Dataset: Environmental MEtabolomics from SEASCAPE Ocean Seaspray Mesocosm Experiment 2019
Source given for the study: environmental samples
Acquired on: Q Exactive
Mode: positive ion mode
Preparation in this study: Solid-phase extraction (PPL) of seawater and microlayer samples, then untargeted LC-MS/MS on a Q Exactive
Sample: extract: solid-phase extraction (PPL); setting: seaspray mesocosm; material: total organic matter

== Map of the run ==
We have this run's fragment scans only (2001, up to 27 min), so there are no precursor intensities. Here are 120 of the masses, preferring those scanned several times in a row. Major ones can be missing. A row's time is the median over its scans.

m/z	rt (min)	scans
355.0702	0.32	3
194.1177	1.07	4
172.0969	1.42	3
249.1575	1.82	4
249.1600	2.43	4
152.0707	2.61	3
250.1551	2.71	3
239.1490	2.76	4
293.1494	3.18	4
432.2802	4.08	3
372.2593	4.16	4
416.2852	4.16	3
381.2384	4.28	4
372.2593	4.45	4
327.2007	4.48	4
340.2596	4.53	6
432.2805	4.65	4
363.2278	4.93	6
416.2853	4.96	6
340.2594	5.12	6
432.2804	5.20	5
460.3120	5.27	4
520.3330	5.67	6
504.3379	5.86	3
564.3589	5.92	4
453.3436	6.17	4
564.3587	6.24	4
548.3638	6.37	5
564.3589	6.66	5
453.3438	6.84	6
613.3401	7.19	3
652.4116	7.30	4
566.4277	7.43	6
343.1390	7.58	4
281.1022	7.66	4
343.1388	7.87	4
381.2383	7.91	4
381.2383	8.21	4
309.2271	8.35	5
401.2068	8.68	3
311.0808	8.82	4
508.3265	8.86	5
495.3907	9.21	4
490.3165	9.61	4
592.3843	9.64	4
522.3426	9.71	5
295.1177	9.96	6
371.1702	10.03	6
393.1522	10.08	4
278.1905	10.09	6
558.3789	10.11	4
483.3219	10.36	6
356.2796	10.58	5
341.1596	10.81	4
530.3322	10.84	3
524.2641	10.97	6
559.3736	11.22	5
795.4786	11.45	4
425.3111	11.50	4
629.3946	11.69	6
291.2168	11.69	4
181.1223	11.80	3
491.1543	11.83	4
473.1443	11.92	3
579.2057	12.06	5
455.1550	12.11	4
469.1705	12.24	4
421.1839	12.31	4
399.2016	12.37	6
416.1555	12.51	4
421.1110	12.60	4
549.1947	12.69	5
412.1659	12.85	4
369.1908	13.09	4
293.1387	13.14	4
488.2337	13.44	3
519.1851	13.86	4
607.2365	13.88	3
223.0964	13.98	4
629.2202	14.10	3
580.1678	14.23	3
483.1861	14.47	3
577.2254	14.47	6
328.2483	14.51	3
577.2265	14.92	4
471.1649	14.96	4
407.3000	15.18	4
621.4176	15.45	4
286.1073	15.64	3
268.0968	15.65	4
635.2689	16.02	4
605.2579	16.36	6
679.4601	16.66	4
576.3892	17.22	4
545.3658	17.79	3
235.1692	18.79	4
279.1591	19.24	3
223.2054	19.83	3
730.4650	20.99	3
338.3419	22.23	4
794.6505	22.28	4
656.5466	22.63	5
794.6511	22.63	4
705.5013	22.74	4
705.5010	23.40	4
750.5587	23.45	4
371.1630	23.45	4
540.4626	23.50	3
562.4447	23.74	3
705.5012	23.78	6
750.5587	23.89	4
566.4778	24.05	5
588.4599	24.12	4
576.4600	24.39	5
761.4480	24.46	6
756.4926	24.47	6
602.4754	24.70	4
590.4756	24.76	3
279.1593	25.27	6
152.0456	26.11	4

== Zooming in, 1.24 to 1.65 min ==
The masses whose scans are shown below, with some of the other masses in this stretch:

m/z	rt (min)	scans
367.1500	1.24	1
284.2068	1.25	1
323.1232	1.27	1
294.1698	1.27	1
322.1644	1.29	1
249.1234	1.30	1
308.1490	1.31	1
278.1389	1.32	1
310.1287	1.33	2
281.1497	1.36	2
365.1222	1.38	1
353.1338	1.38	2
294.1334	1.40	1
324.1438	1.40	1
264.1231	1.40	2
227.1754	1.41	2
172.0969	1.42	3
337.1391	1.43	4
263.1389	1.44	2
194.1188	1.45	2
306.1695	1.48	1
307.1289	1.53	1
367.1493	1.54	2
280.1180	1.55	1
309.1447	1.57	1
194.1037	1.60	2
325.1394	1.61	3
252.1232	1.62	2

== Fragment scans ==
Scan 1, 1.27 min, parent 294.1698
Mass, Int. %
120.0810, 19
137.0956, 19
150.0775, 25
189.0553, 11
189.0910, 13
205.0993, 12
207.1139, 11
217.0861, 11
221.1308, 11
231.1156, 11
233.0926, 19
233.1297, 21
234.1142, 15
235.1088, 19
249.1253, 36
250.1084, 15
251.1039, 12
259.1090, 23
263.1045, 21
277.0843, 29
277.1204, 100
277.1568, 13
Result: Best ion formula, uncertain: C16H24NO4+. Some main peaks are unassigned, so the spectrum may be mixed.

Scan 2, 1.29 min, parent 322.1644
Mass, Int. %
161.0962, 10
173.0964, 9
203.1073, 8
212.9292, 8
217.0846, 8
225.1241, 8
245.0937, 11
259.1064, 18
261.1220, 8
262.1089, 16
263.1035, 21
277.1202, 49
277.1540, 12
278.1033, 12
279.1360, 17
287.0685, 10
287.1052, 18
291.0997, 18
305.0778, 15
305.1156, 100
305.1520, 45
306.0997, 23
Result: Best ion formula, uncertain: C17H24NO5+. This spectrum alone may not be enough to confirm it. Some main peaks are unassigned, so the spectrum may be mixed.

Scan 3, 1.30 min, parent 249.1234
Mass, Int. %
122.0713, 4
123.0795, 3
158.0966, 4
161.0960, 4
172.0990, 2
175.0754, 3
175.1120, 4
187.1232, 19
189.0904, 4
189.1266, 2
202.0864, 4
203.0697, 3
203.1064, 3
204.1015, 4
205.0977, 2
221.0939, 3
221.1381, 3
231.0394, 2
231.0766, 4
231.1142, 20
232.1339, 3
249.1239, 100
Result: Precursor loses CH3NO to 204.1015. Composition C13H17N2O3+; not identified further.

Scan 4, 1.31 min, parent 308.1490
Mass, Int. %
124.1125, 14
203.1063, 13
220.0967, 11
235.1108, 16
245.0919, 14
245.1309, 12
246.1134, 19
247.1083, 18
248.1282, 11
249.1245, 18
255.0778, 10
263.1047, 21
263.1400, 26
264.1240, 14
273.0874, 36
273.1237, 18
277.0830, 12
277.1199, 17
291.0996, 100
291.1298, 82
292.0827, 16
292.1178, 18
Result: Reads as metal adduct ion.

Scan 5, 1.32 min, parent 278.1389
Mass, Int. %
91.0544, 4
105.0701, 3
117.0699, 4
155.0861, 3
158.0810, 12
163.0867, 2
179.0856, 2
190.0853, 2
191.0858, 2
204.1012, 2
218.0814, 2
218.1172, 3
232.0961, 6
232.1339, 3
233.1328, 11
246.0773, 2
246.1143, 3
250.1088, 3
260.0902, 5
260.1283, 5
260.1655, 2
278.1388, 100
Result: Precursor loses H2O to 260.1283, CH2O2 to 232.1339, C2H6O to 232.0961, C2H4O2 to 218.1172. Best ion formula, uncertain: C15H20NO4+.

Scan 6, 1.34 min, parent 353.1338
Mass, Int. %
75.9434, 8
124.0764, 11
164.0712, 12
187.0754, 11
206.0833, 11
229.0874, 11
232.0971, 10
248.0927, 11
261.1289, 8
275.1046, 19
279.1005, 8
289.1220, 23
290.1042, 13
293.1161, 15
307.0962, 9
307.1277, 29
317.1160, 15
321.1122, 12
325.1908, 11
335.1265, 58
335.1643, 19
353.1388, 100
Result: Precursor loses CH2O2 to 307.1277.

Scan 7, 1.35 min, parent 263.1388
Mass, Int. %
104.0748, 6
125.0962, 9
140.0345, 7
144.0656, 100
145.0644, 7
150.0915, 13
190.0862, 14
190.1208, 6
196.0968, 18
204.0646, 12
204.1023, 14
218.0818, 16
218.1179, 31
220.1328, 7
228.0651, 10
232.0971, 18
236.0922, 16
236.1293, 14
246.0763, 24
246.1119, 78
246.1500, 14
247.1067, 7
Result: Best ion formula, uncertain: C14H19N2O3+.

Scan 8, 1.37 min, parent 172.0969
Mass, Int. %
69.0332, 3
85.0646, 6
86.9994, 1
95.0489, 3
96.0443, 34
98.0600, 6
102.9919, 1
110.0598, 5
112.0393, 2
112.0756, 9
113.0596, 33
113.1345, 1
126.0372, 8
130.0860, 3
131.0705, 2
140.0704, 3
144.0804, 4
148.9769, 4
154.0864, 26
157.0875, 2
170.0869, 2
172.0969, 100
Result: Composition C8H14NO3+; not identified further.

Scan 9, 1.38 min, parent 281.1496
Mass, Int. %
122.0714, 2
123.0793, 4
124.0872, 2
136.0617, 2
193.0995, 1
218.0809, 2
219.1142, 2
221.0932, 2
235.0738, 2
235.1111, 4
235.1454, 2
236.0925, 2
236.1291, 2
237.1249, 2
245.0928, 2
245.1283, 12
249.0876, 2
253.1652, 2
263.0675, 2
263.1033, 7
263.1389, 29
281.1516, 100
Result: Precursor loses H2O to 263.1389, 2 H2O to 245.1283. Tentative formulas, best first: C14H21N2O4+ 0.71. The first would be C14H20N2O4 as [M+H]+.

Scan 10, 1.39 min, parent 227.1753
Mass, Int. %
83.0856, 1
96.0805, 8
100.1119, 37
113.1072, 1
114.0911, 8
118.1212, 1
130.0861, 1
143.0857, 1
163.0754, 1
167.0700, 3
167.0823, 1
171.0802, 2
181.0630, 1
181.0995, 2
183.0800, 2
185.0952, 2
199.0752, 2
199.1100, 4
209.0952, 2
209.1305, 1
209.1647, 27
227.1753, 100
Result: Precursor loses H2O to 209.1647. Ion C12H23N2O2+, likely [M+H]+ of C12H22N2O2; structure open.
Candidates for C12H22N2O2 [M+H]+, with the chance of each:
- 1,8-diazacyclotetradeca-7,14-diene-7,14-diol, OC1=NCCCCCC(O)=NCCCCC1 (42%)
- 1,8-diazacyclotetradecane-2,7-dione, O=C1CCCCC(=O)NCCCCCCN1 (11%)
- 6-(3,4,5,6-tetrahydro-2H-azepin-7-ylamino)hexanoic acid, O=C(O)CCCCCNC1=NCCCCC1 (6%)
- other (41%)

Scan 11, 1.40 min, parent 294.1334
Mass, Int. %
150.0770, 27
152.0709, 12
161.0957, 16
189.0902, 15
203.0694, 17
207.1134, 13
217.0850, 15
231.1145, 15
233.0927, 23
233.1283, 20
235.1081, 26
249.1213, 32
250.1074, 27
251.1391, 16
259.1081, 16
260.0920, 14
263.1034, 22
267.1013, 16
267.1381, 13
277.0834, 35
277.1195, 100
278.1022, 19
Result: Precursor loses C3H9NO2 to 203.0694. Fragments with one fitting formula: 152.0709 C8H10NO2+, 150.0770 C6H8N5+.

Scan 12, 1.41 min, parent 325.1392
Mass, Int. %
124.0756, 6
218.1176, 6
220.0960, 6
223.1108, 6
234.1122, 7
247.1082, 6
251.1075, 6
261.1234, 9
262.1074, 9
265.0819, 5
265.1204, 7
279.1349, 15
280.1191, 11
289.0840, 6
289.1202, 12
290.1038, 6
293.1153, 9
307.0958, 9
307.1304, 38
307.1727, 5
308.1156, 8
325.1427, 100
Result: Precursor loses CH2O2 to 279.1349, CH2O2 + H2O to 261.1234. Fragments with one fitting formula: 124.0756 C7H10NO+.

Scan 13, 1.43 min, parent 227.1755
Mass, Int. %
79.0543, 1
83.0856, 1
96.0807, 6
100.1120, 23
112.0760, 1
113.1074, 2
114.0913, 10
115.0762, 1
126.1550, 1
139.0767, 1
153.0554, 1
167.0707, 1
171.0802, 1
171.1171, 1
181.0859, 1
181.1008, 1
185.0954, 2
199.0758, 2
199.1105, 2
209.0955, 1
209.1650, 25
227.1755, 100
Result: Ion C12H23N2O2+, likely [M+H]+ of C12H22N2O2; structure open.
Candidates for C12H22N2O2 [M+H]+, with the chance of each:
- 1,8-diazacyclotetradeca-7,14-diene-7,14-diol, OC1=NCCCCCC(O)=NCCCCC1 (42%)
- 1,8-diazacyclotetradecane-2,7-dione, O=C1CCCCC(=O)NCCCCCCN1 (11%)
- 6-(3,4,5,6-tetrahydro-2H-azepin-7-ylamino)hexanoic acid, O=C(O)CCCCCNC1=NCCCCC1 (6%)
- other (41%)

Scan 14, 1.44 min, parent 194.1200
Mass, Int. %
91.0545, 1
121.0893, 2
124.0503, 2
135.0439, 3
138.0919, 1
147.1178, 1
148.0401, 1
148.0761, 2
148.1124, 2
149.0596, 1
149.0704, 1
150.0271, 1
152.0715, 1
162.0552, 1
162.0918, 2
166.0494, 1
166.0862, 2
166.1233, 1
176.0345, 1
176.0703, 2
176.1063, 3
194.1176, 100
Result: Ion C11H16NO2+, likely [M+H]+ of C11H15NO2; structure open.

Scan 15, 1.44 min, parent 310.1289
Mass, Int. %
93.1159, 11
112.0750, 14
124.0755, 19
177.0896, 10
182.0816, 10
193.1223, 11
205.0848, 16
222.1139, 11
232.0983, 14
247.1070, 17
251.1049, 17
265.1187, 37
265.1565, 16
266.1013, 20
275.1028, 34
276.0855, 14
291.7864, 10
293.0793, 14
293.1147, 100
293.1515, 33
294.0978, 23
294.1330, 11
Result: Fragments with one fitting formula: 124.0755 C7H10NO+.

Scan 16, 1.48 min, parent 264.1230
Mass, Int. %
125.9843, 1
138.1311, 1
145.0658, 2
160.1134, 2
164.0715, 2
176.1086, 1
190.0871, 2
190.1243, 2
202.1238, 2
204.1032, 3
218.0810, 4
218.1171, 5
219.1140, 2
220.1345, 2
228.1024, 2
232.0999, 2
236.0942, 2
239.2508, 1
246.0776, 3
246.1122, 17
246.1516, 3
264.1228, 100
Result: Precursor loses H2O to 246.1122, 2 H2O to 228.1024, CH2O2 to 218.1171, C2H6O to 218.0810. Ion C14H18NO4+, likely [M+H]+ of C14H17NO4; structure open. A better scan would help confirm this.

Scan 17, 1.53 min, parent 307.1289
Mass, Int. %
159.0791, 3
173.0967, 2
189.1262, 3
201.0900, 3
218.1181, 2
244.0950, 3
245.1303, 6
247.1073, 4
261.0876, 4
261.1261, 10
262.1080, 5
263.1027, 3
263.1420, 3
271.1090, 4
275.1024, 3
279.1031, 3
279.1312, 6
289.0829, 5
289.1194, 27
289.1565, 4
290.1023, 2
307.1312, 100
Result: Precursor loses H2O to 289.1194, CH3NO to 262.1080, C2H6O to 261.0876, C2H4O2 to 247.1073.

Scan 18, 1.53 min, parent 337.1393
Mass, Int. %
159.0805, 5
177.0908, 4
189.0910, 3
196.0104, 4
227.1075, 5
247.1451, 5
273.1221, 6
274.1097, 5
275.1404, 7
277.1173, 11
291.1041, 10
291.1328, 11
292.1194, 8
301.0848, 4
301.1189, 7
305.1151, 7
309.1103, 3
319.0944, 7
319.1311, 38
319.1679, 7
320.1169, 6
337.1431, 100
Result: Precursor loses 2 H2O to 301.1189, CH2O2 to 291.1328, C2H4O2 to 277.1173, CH2O2 + H2O to 273.1221.

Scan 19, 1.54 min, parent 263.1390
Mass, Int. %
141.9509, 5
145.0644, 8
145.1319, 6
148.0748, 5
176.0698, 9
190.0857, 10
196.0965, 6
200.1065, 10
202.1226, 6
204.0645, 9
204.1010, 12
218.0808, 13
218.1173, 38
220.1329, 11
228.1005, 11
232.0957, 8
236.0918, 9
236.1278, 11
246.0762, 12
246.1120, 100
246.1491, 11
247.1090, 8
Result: Precursor loses NH3 to 246.1120, HCN to 236.1278, CH3NO to 218.1173, C2H7N to 218.0808. Best ion formula, uncertain: C14H19N2O3+.

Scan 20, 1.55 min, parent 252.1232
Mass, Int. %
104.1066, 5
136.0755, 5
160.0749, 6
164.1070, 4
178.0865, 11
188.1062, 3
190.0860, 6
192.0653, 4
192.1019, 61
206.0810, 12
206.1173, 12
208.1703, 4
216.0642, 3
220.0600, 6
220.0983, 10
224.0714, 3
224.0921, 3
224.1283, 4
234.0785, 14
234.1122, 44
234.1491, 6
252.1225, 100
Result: Ion C13H18NO4+, likely [M+H]+ of C13H17NO4; structure open.

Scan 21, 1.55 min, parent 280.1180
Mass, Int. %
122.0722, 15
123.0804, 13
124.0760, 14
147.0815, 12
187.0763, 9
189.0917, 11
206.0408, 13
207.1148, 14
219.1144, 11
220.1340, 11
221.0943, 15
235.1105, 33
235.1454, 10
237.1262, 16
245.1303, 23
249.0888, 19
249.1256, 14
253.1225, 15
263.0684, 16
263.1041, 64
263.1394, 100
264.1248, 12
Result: Fragments with one fitting formula: 124.0760 C7H10NO+, 123.0804 C8H11O+.

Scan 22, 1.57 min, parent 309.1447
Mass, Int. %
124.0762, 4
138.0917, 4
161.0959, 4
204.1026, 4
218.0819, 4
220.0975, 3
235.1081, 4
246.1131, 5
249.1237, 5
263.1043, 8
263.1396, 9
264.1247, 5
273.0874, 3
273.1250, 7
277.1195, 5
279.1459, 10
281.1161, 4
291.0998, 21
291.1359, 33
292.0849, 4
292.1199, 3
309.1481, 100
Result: Precursor loses CH4O to 277.1195, CH2O2 to 263.1396, C2H4O2 to 249.1237, C3H9NO2 to 218.0819. Fragments with one fitting formula: 138.0917 C8H12NO+.

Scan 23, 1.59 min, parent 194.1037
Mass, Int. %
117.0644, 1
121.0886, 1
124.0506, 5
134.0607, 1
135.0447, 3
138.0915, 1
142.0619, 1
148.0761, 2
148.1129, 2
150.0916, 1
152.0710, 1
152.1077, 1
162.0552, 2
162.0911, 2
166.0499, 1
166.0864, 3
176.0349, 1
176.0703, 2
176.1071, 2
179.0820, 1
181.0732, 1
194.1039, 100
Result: Best ion formula, uncertain: C8H12N5O+.

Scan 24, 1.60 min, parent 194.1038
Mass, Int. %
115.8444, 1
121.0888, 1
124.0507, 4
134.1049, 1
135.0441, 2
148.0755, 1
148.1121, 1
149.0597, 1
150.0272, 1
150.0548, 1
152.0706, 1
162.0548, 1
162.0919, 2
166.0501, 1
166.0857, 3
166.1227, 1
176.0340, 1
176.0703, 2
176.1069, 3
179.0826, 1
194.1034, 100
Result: Best ion formula, uncertain: C8H12N5O+.

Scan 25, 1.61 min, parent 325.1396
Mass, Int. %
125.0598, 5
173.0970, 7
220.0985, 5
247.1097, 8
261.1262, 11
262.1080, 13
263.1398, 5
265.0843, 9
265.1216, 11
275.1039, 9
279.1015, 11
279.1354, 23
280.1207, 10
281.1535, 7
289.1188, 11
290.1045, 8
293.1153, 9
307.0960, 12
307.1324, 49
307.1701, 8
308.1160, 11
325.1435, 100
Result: Precursor loses 2 H2O to 289.1188. Fragments with one fitting formula: 125.0598 C7H9O2+.

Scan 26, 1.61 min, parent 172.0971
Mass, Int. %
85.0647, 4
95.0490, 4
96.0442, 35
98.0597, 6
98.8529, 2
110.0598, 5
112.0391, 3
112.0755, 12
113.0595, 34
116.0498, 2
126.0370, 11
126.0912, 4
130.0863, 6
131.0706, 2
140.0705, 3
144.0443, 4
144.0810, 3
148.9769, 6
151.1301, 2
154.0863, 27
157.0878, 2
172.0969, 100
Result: Composition C8H14NO3+; not identified further.

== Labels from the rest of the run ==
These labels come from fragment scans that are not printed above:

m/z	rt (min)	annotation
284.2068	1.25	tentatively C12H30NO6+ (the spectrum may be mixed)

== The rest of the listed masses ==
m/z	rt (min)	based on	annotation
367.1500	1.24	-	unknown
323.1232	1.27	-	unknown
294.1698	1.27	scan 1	tentatively C16H24NO4+ (the spectrum may be mixed)
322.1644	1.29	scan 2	tentatively C17H24NO5+ (the spectrum may be mixed)
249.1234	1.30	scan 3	C13H17N2O3+
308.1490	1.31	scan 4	probably a metal adduct ion
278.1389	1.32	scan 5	tentatively C15H20NO4+
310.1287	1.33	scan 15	unknown
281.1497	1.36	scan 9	unknown
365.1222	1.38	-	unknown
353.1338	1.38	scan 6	unknown
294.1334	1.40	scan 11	unknown
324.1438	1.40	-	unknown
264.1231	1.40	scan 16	probably C14H17NO4 [M+H]+
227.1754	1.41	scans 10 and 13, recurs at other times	probably C12H22N2O2 [M+H]+ (perhaps background, or a peak's tail)
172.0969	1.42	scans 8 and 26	C8H14NO3+
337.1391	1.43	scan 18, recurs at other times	unknown (perhaps background, or a peak's tail)
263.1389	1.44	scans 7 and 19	tentatively C14H19N2O3+
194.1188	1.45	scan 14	probably C11H15NO2 [M+H]+
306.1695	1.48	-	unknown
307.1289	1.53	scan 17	unknown
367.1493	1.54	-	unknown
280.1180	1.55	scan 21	unknown
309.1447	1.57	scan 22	unknown
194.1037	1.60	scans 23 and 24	tentatively C8H12N5O+
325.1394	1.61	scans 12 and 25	unknown
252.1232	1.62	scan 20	probably C13H17NO4 [M+H]+